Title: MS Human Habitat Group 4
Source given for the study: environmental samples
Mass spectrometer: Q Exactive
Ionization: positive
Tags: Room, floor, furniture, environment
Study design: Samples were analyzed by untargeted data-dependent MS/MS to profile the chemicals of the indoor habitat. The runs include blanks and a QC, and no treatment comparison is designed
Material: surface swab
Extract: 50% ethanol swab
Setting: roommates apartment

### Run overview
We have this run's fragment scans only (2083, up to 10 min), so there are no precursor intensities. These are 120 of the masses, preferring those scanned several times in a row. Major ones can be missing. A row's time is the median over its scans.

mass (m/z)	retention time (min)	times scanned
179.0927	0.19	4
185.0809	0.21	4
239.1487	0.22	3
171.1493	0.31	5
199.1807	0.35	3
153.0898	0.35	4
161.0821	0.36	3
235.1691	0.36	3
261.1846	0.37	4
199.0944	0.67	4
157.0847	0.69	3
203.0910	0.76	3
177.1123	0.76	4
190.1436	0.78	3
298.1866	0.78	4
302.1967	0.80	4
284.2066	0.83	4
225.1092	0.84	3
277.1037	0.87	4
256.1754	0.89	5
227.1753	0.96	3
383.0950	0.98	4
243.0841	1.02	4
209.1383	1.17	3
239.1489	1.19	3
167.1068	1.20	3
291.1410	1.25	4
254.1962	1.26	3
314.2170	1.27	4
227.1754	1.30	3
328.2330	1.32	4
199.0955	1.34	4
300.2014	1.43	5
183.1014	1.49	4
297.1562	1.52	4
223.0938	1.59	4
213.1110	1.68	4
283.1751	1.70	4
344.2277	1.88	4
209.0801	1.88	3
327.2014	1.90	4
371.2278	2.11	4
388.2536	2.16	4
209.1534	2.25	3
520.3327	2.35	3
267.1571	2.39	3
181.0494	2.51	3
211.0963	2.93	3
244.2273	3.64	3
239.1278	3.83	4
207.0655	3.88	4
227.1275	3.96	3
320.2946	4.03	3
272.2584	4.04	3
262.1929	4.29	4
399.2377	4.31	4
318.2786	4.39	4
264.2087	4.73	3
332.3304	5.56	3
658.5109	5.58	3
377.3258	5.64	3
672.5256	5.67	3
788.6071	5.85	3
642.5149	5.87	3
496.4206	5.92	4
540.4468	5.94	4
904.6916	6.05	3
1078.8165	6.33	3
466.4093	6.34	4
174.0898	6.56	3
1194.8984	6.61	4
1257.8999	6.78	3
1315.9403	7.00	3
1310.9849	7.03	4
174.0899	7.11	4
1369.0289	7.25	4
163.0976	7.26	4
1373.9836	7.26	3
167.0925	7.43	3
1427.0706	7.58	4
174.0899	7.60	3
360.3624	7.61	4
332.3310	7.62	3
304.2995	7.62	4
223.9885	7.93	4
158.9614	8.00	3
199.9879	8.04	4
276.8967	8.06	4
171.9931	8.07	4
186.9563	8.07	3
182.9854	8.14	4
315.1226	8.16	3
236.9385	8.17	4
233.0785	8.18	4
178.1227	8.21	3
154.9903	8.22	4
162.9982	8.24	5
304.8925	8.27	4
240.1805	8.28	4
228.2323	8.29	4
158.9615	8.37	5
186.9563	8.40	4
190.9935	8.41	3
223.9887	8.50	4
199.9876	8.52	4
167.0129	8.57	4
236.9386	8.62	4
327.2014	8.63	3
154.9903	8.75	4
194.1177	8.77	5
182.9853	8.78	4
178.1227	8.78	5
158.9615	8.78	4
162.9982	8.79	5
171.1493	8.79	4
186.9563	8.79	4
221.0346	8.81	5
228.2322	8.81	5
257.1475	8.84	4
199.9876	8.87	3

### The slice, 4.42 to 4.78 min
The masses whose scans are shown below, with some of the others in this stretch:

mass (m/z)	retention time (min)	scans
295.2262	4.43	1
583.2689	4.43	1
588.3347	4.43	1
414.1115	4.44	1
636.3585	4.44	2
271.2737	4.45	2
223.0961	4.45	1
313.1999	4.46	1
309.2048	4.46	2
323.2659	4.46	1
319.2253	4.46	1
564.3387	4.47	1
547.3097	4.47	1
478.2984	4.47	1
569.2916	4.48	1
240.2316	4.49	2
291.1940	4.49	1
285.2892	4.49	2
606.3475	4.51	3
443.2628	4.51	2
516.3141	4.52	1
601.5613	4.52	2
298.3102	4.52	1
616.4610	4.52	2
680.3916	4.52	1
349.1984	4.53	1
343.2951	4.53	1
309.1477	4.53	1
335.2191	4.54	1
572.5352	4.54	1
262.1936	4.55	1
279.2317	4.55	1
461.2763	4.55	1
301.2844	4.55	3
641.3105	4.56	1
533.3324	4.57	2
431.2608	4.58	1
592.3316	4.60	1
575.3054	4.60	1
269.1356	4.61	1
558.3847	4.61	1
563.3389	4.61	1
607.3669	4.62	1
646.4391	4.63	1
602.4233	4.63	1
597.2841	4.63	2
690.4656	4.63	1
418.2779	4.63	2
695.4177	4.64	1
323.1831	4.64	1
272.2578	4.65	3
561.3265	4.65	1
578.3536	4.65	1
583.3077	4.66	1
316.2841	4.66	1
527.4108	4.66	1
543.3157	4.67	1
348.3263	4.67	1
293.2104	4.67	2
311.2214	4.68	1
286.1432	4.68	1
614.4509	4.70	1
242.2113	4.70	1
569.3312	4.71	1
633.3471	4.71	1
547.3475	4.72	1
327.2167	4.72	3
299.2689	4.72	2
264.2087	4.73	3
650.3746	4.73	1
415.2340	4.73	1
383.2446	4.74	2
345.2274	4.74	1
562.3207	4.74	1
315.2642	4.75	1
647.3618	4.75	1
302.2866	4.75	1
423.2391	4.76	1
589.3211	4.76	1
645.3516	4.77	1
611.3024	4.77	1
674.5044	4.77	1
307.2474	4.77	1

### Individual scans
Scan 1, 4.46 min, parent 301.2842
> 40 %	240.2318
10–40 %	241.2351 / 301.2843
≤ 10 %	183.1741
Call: [M+H]+ of C17H36N2O2; probably lauramidopropyl dimethylamine oxide, CCCCCCCCCCCC(=O)NCCC[N+](C)(C)[O-] or a near isomer. Class: Fatty Acyls.
Peak assignments: m/z 240.2318 C15H30NO+ (loss of C2H7NO); m/z 301.2843 C17H37N2O2+ (precursor)

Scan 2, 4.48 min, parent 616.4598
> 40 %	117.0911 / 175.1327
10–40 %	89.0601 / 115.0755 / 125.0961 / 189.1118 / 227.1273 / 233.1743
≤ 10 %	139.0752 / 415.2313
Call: Tentatively PPG (10), CC(O)COC(C)COC(C)COC(C)COC(C)COC(C)COC(C)COC(C)COC(C)COC(C)CO (C30H62O11, [M+NH4]+).
Ranked candidates for C30H62O11 [M+NH4]+: PPG (10), CC(O)COC(C)COC(C)COC(C)COC(C)COC(C)COC(C)COC(C)COC(C)COC(C)CO (0.65); CC(O)COC(C)COC(C)COC(C)COC(C)COCC(C)OCC(C)OCC(C)OCC(C)OCC(C)O (0.07); other (0.28)
Peak assignments: m/z 89.0601 C4H9O2+; m/z 115.0755 C6H11O2+; m/z 117.0911 C6H13O2+; m/z 125.0961 C8H13O+; m/z 139.0752 C8H11O2+; m/z 175.1327 C9H19O3+; m/z 189.1118 C9H17O4+; m/z 227.1273 C12H19O4+; m/z 233.1743 C12H25O4+

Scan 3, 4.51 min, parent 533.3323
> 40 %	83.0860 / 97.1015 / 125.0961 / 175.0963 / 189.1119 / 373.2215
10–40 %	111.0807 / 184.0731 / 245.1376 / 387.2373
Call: Ranked ion formulas (unconfirmed): C28H45N4O6+, score 0.17. By mass alone: 125.0961 C8H13O+, 111.0807 C7H11O+, 97.1015 C7H13+, 83.0860 C6H11+.

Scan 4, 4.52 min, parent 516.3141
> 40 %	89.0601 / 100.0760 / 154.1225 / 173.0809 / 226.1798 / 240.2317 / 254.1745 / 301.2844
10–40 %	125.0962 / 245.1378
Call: Ranked ion formulas (unconfirmed): C26H46NO9+, score 0.73. If right, neutral C26H45NO9, [M+H]+. Under C26H46NO9+: assigned product ions: 254.1745 C14H24NO3+, 245.1378 C12H21O5+, 240.2317 C15H30NO+, 226.1798 C13H24NO2+, 173.0809 C8H13O4+, 154.1225 C9H16NO+, 125.0962 C8H13O+, 100.0760 C5H10NO+, 89.0601 C4H9O2+.

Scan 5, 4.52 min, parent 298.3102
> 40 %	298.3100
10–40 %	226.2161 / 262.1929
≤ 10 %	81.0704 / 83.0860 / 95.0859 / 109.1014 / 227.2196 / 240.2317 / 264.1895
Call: Composition C19H40NO+; not identified further.
Peak assignments: m/z 81.0704 C6H9+; m/z 83.0860 C6H11+; m/z 95.0859 C7H11+; m/z 109.1014 C8H13+; m/z 226.2161 C14H28NO+ (loss of C5H12); m/z 240.2317 C15H30NO+ (loss of C4H10); m/z 298.3100 C19H40NO+ (precursor)

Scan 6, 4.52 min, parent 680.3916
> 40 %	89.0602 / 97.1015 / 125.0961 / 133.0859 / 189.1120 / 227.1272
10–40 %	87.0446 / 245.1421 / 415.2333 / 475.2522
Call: By mass alone: 125.0961 C8H13O+, 97.1015 C7H13+, 89.0602 C4H9O2+, 87.0446 C4H7O2+.

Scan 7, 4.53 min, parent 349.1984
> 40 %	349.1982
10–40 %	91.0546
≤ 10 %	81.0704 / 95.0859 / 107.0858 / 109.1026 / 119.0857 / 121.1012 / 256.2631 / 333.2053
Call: Likely formula C18H30O5 ([M+Na]+, ion C18H30NaO5+). This ion alone may not settle the call.
Peak assignments: m/z 81.0704 C6H9+; m/z 91.0546 C7H7+; m/z 95.0859 C7H11+; m/z 107.0858 C8H11+; m/z 119.0857 C9H11+; m/z 121.1012 C9H13+; m/z 349.1982 C18H30NaO5+ (precursor)

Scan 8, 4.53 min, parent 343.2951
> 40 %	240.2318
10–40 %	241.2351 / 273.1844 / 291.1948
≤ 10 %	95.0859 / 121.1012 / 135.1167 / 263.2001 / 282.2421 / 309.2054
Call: Composition C19H39N2O3+; not identified further.
Peak assignments: m/z 95.0859 C7H11+; m/z 121.1012 C9H13+; m/z 135.1167 C10H15+; m/z 240.2318 C15H30NO+ (loss of C4H9NO2); m/z 282.2421 C17H32NO2+ (loss of C2H7NO)

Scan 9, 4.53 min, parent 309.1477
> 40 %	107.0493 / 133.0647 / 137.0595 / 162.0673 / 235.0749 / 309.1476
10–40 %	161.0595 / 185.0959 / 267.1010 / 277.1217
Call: Composition C20H21O3+; not identified further.
Peak assignments: m/z 107.0493 C7H7O+; m/z 133.0647 C9H9O+ (loss of C11H12O2); m/z 137.0595 C8H9O2+ (loss of C12H12O); m/z 161.0595 C10H9O2+ (loss of C10H12O); m/z 162.0673 C10H10O2+•; m/z 185.0959 C13H13O+ (loss of C7H8O2); m/z 235.0749 C16H11O2+ (loss of C4H10O); m/z 267.1010 C17H15O3+ (loss of C3H6); m/z 277.1217 C19H17O2+ (loss of CH4O); m/z 309.1476 C20H21O3+ (precursor)

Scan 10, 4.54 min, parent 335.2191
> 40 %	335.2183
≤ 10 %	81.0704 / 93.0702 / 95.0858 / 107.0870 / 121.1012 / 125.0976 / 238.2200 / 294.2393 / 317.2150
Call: Best ion formula, uncertain: C18H32NaO4+.
Peak assignments: m/z 81.0704 C6H9+; m/z 93.0702 C7H9+; m/z 95.0858 C7H11+; m/z 121.1012 C9H13+; m/z 335.2183 C18H32NaO4+ (precursor)

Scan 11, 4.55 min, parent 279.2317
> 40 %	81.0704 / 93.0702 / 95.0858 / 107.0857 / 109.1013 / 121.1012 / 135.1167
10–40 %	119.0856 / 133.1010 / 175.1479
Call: Level 3: C18H30O2 | [M+H]+ | FA 18:3 or isomer. Double-bond position and branching are not determined. Class: fatty acid.
Peak assignments: m/z 81.0704 C6H9+ (loss of C12H22O2); m/z 93.0702 C7H9+ (loss of C11H22O2); m/z 95.0858 C7H11+ (loss of C11H20O2); m/z 107.0857 C8H11+ (loss of C10H20O2); m/z 109.1013 C8H13+ (loss of C10H18O2); m/z 119.0856 C9H11+ (loss of C9H20O2); m/z 121.1012 C9H13+ (loss of C9H18O2); m/z 135.1167 C10H15+ (loss of C8H16O2)

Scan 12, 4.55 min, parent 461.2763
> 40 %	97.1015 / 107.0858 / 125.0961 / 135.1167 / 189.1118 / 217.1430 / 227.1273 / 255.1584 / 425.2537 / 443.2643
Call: Best ion formula, uncertain: C23H41O9+.
Peak assignments: m/z 97.1015 C7H13+; m/z 107.0858 C8H11+; m/z 125.0961 C8H13O+; m/z 135.1167 C10H15+; m/z 189.1118 C9H17O4+; m/z 217.1430 C11H21O4+; m/z 227.1273 C12H19O4+; m/z 255.1584 C14H23O4+; m/z 425.2537 C23H37O7+ (loss of 2 H2O); m/z 443.2643 C23H39O8+ (loss of H2O)

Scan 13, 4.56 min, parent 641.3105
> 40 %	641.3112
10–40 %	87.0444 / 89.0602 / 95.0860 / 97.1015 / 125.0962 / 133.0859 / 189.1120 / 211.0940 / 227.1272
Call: Best ion formula, uncertain: C30H50NaO13+. This ion alone may not settle the call.
Peak assignments: m/z 87.0444 C4H7O2+; m/z 89.0602 C4H9O2+; m/z 95.0860 C7H11+; m/z 97.1015 C7H13+; m/z 125.0962 C8H13O+; m/z 189.1120 C9H17O4+; m/z 211.0940 C9H16NaO4+; m/z 227.1272 C12H19O4+; m/z 641.3112 C30H50NaO13+ (precursor)

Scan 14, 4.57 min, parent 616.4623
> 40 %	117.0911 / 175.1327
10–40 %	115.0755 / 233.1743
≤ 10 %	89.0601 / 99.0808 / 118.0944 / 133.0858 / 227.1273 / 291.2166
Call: PPG (10), CC(O)COC(C)COC(C)COC(C)COC(C)COC(C)COC(C)COC(C)COC(C)COC(C)CO or a close isomer (C30H62O11, [M+NH4]+).
Ranked candidates for C30H62O11 [M+NH4]+: PPG (10), CC(O)COC(C)COC(C)COC(C)COC(C)COC(C)COC(C)COC(C)COC(C)COC(C)CO (0.46); CC(O)COC(C)COC(C)COC(C)COC(C)COCC(C)OCC(C)OCC(C)OCC(C)OCC(C)O (0.10); other (0.44)
Peak assignments: m/z 89.0601 C4H9O2+; m/z 99.0808 C6H11O+; m/z 115.0755 C6H11O2+; m/z 117.0911 C6H13O2+; m/z 175.1327 C9H19O3+; m/z 227.1273 C12H19O4+; m/z 233.1743 C12H25O4+; m/z 291.2166 C15H31O5+

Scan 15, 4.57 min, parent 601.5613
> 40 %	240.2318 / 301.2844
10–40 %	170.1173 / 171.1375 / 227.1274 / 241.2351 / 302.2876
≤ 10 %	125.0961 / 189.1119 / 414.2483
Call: Comes out with scan 1, and together they fit one molecule, C17H36N2O2, as [M+H]+ there and [2M+H]+ here. The ion is then C34H73N4O4+.
Peak assignments: m/z 125.0961 C8H13O+; m/z 170.1173 C9H16NO2+; m/z 171.1375 C10H19O2+; m/z 189.1119 C9H17O4+; m/z 227.1274 C12H19O4+; m/z 240.2318 C15H30NO+; m/z 301.2844 C17H37N2O2+

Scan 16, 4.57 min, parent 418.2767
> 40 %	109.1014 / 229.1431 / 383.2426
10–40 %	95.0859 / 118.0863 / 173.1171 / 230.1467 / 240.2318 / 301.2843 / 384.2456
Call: Composition C21H40NO7+; not identified further.
Peak assignments: m/z 95.0859 C7H11+; m/z 109.1014 C8H13+; m/z 173.1171 C9H17O3+; m/z 229.1431 C12H21O4+ (loss of C9H19NO3); m/z 240.2318 C15H30NO+ (loss of C6H10O6); m/z 383.2426 C21H35O6+ (loss of H2O + NH3)

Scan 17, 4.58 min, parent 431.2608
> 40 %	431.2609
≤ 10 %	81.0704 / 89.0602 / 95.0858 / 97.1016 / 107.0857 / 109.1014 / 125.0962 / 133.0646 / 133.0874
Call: Likely formula C20H40O8 ([M+Na]+, ion C20H40NaO8+). This ion alone may not settle the call.
Peak assignments: m/z 81.0704 C6H9+; m/z 89.0602 C4H9O2+; m/z 95.0858 C7H11+; m/z 97.1016 C7H13+; m/z 107.0857 C8H11+; m/z 109.1014 C8H13+; m/z 125.0962 C8H13O+; m/z 133.0646 C9H9O+; m/z 431.2609 C20H40NaO8+ (precursor)

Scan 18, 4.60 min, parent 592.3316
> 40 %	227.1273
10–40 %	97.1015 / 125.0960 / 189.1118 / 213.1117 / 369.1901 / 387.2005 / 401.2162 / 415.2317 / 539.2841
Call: Best ion formula, uncertain: C28H50NO12+.
Peak assignments: m/z 97.1015 C7H13+; m/z 125.0960 C8H13O+; m/z 189.1118 C9H17O4+; m/z 213.1117 C11H17O4+; m/z 227.1273 C12H19O4+; m/z 369.1901 C19H29O7+; m/z 387.2005 C19H31O8+; m/z 401.2162 C20H33O8+ (loss of C8H17NO4); m/z 415.2317 C21H35O8+ (loss of C7H15NO4); m/z 539.2841 C28H43O10+ (loss of 2 H2O + NH3)

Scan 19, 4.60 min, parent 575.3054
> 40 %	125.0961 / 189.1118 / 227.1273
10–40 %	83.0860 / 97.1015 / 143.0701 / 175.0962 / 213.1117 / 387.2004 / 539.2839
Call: Best ion formula, uncertain: C28H47O12+.
Peak assignments: m/z 83.0860 C6H11+; m/z 97.1015 C7H13+; m/z 125.0961 C8H13O+; m/z 143.0701 C7H11O3+; m/z 175.0962 C8H15O4+; m/z 189.1118 C9H17O4+; m/z 213.1117 C11H17O4+; m/z 227.1273 C12H19O4+; m/z 387.2004 C19H31O8+ (loss of C9H16O4); m/z 539.2839 C28H43O10+ (loss of 2 H2O)

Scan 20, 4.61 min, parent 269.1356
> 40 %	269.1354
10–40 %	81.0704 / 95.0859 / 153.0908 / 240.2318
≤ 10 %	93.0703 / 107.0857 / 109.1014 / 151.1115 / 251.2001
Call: Best ion formula, uncertain: C12H22NaO5+.
Peak assignments: m/z 81.0704 C6H9+ (loss of C6H13NaO5); m/z 93.0703 C7H9+; m/z 95.0859 C7H11+ (loss of C5H11NaO5); m/z 107.0857 C8H11+; m/z 109.1014 C8H13+ (loss of C4H9NaO5); m/z 151.1115 C10H15O+; m/z 153.0908 C9H13O2+; m/z 269.1354 C12H22NaO5+ (precursor)

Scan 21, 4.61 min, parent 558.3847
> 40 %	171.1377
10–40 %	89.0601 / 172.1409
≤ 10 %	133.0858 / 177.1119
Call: Likely CCCCCCCC(=O)OCCOCCOCCOCCOCCOCCOCCOCCOCCO (C26H52O11, [M+NH4]+). Class: Fatty Acyls.
Ranked candidates for C26H52O11 [M+NH4]+: CCCCCCCC(=O)OCCOCCOCCOCCOCCOCCOCCOCCOCCO (0.74); CCCCC(CC)C(=O)OCCOCCOCCOCCOCCOCCOCCOCCOCCO (0.05); other (0.21)
Peak assignments: m/z 89.0601 C4H9O2+ (*CCOCCO); m/z 171.1377 C10H19O2+ (*CCOC(=O)CCCCCCC)

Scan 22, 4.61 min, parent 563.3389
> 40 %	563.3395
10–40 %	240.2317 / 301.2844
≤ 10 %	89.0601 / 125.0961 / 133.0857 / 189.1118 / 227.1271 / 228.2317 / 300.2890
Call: Comes out with scan 21, and together they fit one molecule, C26H52O11, as [M+NH4]+ there and [M+Na]+ here. So this ion is probably C26H52NaO11+.

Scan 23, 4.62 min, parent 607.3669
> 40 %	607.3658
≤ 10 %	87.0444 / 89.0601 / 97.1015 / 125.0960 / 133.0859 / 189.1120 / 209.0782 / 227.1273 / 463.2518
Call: By mass alone: 125.0960 C8H13O+, 97.1015 C7H13+, 89.0601 C4H9O2+, 87.0444 C4H7O2+.

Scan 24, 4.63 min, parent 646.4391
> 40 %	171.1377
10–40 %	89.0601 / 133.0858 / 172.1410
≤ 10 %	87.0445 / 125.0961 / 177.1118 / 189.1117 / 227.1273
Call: Tentatively CCCCCCCC(=O)OCCOCCOCCOCCOCCOCCOCCOCCOCCOCCOCCO (C30H60O13, [M+NH4]+). This scan alone may not settle the call.
Ranked candidates for C30H60O13 [M+NH4]+: CCCCCCCC(=O)OCCOCCOCCOCCOCCOCCOCCOCCOCCOCCOCCO (0.63); CCCCC(CC)C(=O)OCCOCCOCCOCCOCCOCCOCCOCCOCCOCCOCCO (0.06); other (0.31)
Peak assignments: m/z 89.0601 C4H9O2+; m/z 171.1377 C10H19O2+

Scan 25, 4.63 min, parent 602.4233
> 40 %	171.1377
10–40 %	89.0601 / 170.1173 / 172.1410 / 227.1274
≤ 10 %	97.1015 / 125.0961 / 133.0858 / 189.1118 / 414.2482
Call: Ranked ion formulas (unconfirmed): C32H60NO9+, score 0.14. By mass alone: 125.0961 C8H13O+, 89.0601 C4H9O2+.

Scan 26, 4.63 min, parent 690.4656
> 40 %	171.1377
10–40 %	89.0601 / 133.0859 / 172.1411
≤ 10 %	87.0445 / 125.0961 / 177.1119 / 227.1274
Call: Likely CCCCCCCC(=O)OCCOCCOCCOCCOCCOCCOCCOCCOCCOCCOCCOCCO (C32H64O14, [M+NH4]+). Class: Fatty Acyls.
Ranked candidates for C32H64O14 [M+NH4]+: CCCCCCCC(=O)OCCOCCOCCOCCOCCOCCOCCOCCOCCOCCOCCOCCO (0.76); other (0.24)
Peak assignments: m/z 89.0601 C4H9O2+ (*CCOCCO); m/z 171.1377 C10H19O2+ (*CCOC(=O)CCCCCCC)

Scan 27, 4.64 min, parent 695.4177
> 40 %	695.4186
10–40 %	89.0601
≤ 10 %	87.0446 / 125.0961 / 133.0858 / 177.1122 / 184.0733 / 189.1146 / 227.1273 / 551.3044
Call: Likely CCCCCCCC(=O)OCCOCCOCCOCCOCCOCCOCCOCCOCCOCCOCCOCCO (C32H64O14, [M+Na]+). Class: Fatty Acyls. This ion alone may not settle the call.
Peak assignments: m/z 87.0446 C4H7O2+; m/z 89.0601 C4H9O2+ (*CCOCCO); m/z 125.0961 C8H13O+; m/z 177.1122 C8H17O4+ (*CCOCCOCCOCCO); m/z 227.1273 C12H19O4+; m/z 551.3044 C24H48NaO12+ (loss of C8H16O2); m/z 695.4186 C32H64NaO14+ (precursor)

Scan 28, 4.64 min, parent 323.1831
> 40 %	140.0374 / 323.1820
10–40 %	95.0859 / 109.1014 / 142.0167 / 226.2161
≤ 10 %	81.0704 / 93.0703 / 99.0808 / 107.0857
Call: Likely formula C16H28O5 ([M+Na]+, ion C16H28NaO5+).

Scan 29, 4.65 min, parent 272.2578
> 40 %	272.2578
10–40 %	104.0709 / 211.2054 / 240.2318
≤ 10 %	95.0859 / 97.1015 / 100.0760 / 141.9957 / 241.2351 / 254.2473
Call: Composition C16H34NO2+; not identified further.
Peak assignments: m/z 95.0859 C7H11+; m/z 97.1015 C7H13+ (loss of C9H21NO2); m/z 100.0760 C5H10NO+ (loss of C11H24O); m/z 104.0709 C4H10NO2+ (loss of C12H24); m/z 211.2054 C14H27O+ (loss of C2H7NO); m/z 240.2318 C15H30NO+ (loss of CH4O); m/z 254.2473 C16H32NO+ (loss of H2O); m/z 272.2578 C16H34NO2+ (precursor)

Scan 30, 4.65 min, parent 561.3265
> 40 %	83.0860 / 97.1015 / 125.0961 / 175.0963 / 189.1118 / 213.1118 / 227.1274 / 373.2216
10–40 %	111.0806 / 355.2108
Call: Best ion formula, uncertain: C28H49O11+.
Peak assignments: m/z 83.0860 C6H11+; m/z 97.1015 C7H13+; m/z 111.0806 C7H11O+; m/z 125.0961 C8H13O+; m/z 175.0963 C8H15O4+; m/z 189.1118 C9H17O4+; m/z 213.1118 C11H17O4+; m/z 227.1274 C12H19O4+; m/z 355.2108 C19H31O6+; m/z 373.2216 C19H33O7+ (loss of C9H16O4)

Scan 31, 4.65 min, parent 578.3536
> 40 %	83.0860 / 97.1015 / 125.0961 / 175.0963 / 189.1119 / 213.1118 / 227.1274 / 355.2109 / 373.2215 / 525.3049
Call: Best ion formula, uncertain: C28H52NO11+.
Peak assignments: m/z 83.0860 C6H11+; m/z 97.1015 C7H13+; m/z 125.0961 C8H13O+; m/z 175.0963 C8H15O4+; m/z 189.1119 C9H17O4+; m/z 213.1118 C11H17O4+; m/z 227.1274 C12H19O4+; m/z 355.2109 C19H31O6+; m/z 373.2215 C19H33O7+; m/z 525.3049 C28H45O9+ (loss of 2 H2O + NH3)

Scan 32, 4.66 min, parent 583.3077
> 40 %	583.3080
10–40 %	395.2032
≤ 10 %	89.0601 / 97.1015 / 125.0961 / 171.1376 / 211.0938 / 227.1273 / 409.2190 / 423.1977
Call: Best ion formula, uncertain: C28H48NaO11+.
Peak assignments: m/z 89.0601 C4H9O2+; m/z 97.1015 C7H13+; m/z 125.0961 C8H13O+; m/z 171.1376 C10H19O2+; m/z 211.0938 C9H16NaO4+; m/z 227.1273 C12H19O4+; m/z 395.2032 C19H32NaO7+ (loss of C9H16O4); m/z 409.2190 C20H34NaO7+ (loss of C8H14O4); m/z 423.1977 C20H32NaO8+ (loss of C8H16O3); m/z 583.3080 C28H48NaO11+ (precursor)

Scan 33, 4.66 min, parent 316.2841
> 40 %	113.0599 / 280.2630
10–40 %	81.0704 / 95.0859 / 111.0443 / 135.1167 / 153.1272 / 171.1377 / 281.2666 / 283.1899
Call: Likely formula C18H37NO3 ([M+H]+, ion C18H38NO3+).
Peak assignments: m/z 81.0704 C6H9+; m/z 95.0859 C7H11+; m/z 111.0443 C6H7O2+; m/z 113.0599 C6H9O2+; m/z 135.1167 C10H15+; m/z 153.1272 C10H17O+; m/z 171.1377 C10H19O2+ (loss of C8H19NO); m/z 280.2630 C18H34NO+ (loss of 2 H2O)

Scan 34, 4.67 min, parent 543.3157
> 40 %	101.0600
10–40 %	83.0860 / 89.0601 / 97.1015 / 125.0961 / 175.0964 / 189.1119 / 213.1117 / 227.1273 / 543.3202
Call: Best ion formula, uncertain: C28H47O10+.
Peak assignments: m/z 83.0860 C6H11+; m/z 89.0601 C4H9O2+; m/z 97.1015 C7H13+; m/z 101.0600 C5H9O2+; m/z 125.0961 C8H13O+; m/z 175.0964 C8H15O4+; m/z 189.1119 C9H17O4+; m/z 213.1117 C11H17O4+; m/z 227.1273 C12H19O4+; m/z 543.3202 C28H47O10+ (precursor)

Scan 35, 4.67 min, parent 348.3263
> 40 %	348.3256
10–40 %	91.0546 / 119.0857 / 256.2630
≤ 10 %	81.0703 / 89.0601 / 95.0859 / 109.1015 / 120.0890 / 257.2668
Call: Likely formula C23H42NO ([M]+, ion C23H42NO+).
Peak assignments: m/z 81.0703 C6H9+; m/z 91.0546 C7H7+; m/z 95.0859 C7H11+; m/z 109.1015 C8H13+; m/z 119.0857 C9H11+; m/z 256.2630 C16H34NO+ (loss of C7H8); m/z 348.3256 C23H42NO+ (precursor)

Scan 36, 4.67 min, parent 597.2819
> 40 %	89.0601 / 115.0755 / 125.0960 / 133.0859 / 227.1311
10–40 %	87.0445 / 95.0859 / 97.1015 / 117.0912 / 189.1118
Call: By mass alone: 125.0960 C8H13O+, 117.0912 C6H13O2+, 115.0755 C6H11O2+, 97.1015 C7H13+, 95.0859 C7H11+, 89.0601 C4H9O2+, 87.0445 C4H7O2+.

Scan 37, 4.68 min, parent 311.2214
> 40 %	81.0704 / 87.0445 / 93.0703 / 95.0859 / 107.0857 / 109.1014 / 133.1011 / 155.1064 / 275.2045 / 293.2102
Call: Composition C18H31O4+; not identified further.
Peak assignments: m/z 81.0704 C6H9+; m/z 87.0445 C4H7O2+; m/z 93.0703 C7H9+; m/z 95.0859 C7H11+; m/z 107.0857 C8H11+; m/z 109.1014 C8H13+; m/z 155.1064 C9H15O2+ (loss of C9H16O2); m/z 293.2102 C18H29O3+ (loss of H2O)

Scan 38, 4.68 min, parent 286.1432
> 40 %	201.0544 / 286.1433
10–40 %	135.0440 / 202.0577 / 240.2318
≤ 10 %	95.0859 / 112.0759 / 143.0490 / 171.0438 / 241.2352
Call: Composition C17H20NO3+; not identified further. Class: Benzodioxoles.
Peak assignments: m/z 95.0859 C7H11+ (loss of C10H9NO3); m/z 112.0759 C6H10NO+ (loss of C11H10O2); m/z 135.0440 C8H7O2+ (loss of C9H13NO); m/z 171.0438 C11H7O2+ (loss of C6H13NO); m/z 201.0544 C12H9O3+ (loss of C5H11N); m/z 286.1433 C17H20NO3+ (precursor)

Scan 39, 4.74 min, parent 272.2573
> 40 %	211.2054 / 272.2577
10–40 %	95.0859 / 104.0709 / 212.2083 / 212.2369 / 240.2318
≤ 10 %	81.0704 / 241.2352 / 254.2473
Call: Composition C16H34NO2+; not identified further.
Peak assignments: m/z 81.0704 C6H9+; m/z 95.0859 C7H11+; m/z 104.0709 C4H10NO2+ (loss of C12H24); m/z 211.2054 C14H27O+ (loss of C2H7NO); m/z 212.2369 C14H30N+ (loss of C2H4O2); m/z 240.2318 C15H30NO+ (loss of CH4O); m/z 254.2473 C16H32NO+ (loss of H2O); m/z 272.2577 C16H34NO2+ (precursor)

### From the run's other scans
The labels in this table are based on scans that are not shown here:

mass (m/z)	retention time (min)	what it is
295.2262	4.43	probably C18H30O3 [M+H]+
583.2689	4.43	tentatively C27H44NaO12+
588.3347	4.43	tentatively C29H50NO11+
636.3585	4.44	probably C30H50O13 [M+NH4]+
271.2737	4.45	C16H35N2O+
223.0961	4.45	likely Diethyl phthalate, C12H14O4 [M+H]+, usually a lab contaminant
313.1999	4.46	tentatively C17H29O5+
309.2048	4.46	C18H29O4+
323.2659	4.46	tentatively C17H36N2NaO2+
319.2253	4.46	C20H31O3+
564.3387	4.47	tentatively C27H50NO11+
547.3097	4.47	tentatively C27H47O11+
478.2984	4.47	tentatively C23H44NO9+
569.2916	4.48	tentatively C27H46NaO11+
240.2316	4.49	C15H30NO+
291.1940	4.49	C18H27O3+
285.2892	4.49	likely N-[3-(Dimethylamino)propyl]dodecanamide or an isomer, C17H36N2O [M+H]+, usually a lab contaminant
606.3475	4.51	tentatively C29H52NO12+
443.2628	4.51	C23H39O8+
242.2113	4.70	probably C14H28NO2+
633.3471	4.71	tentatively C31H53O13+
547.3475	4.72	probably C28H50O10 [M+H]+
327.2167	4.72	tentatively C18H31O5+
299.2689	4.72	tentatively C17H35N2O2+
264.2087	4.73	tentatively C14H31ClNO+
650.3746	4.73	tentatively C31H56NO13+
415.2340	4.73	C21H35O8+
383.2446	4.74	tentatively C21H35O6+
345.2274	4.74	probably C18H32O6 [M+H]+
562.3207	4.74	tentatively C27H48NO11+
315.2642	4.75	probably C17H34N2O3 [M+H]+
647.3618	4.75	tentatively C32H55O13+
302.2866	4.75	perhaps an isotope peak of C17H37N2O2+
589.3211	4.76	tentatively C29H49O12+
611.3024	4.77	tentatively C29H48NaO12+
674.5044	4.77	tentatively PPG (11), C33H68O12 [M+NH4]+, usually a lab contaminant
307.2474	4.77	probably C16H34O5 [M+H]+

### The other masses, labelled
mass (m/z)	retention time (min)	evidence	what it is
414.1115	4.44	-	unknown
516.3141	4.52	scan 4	unknown
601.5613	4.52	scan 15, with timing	probably [2M+H]+ of the molecule that gives 301.2844 (likely lauramidopropyl dimethylamine oxide or an isomer), usually a lab contaminant
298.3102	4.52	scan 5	C19H40NO+
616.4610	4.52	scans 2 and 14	PPG (10) or an isomer, C30H62O11 [M+NH4]+, usually a lab contaminant
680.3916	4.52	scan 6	unknown
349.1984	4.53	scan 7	probably C18H30O5 [M+Na]+
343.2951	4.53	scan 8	C19H39N2O3+
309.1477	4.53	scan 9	C20H21O3+
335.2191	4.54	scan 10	tentatively C18H32NaO4+
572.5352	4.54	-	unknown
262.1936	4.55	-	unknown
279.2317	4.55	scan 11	tentatively FA 18:3 or an isomer, C18H30O2 [M+H]+
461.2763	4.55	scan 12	tentatively C23H41O9+
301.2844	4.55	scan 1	likely lauramidopropyl dimethylamine oxide or an isomer, C17H36N2O2 [M+H]+, usually a lab contaminant
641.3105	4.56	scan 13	tentatively C30H50NaO13+
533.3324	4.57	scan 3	unknown
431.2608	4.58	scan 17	probably C20H40O8 [M+Na]+
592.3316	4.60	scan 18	tentatively C28H50NO12+
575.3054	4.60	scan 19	tentatively C28H47O12+
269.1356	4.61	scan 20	tentatively C12H22NaO5+
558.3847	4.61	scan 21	likely CCCCCCCC(=O)OCCOCCOCCOCCOCCOCCOCCOCCOCCO, C26H52O11 [M+NH4]+, usually a lab contaminant
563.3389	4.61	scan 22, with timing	probably [M+Na]+ of the molecule that gives 558.3847 (likely CCCCCCCC(=O)OCCOCCOCCOCCOCCOCCOCCOCCOCCO), usually a lab contaminant
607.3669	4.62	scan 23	unknown
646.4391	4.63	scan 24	tentatively CCCCCCCC(=O)OCCOCCOCCOCCOCCOCCOCCOCCOCCOCCOCCO, C30H60O13 [M+NH4]+, usually a lab contaminant
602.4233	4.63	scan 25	unknown
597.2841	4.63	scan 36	unknown
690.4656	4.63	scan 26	likely CCCCCCCC(=O)OCCOCCOCCOCCOCCOCCOCCOCCOCCOCCOCCOCCO, C32H64O14 [M+NH4]+, usually a lab contaminant
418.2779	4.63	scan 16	C21H40NO7+
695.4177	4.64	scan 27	likely CCCCCCCC(=O)OCCOCCOCCOCCOCCOCCOCCOCCOCCOCCOCCOCCO, C32H64O14 [M+Na]+, usually a lab contaminant
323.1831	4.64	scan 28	probably C16H28O5 [M+Na]+
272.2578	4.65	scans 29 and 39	C16H34NO2+
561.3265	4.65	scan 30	tentatively C28H49O11+
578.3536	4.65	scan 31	tentatively C28H52NO11+
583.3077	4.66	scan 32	tentatively C28H48NaO11+
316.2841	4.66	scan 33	probably C18H37NO3 [M+H]+
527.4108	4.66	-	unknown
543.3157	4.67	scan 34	tentatively C28H47O10+
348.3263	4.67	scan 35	probably C23H42NO [M]+
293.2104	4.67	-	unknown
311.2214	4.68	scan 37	C18H31O4+
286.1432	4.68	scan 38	C17H20NO3+
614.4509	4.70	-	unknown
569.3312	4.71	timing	probably [M+Na]+ of the molecule that gives 547.3475 (C28H50O10)
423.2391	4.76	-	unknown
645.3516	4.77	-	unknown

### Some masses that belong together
- At 4.55 min, 2 masses probably come from one molecule, likely lauramidopropyl dimethylamine oxide or an isomer (C17H36N2O2), usually a lab contaminant: 301.2844 [M+H]+ and 601.5613 [2M+H]+.
- At 4.61 min, 2 masses probably come from one molecule, likely CCCCCCCC(=O)OCCOCCOCCOCCOCCOCCOCCOCCOCCO (C26H52O11), usually a lab contaminant: 558.3847 [M+NH4]+ and 563.3389 [M+Na]+.
- At 4.72 min, 2 masses probably come from one molecule, C28H50O10: 547.3475 [M+H]+ and 569.3312 [M+Na]+.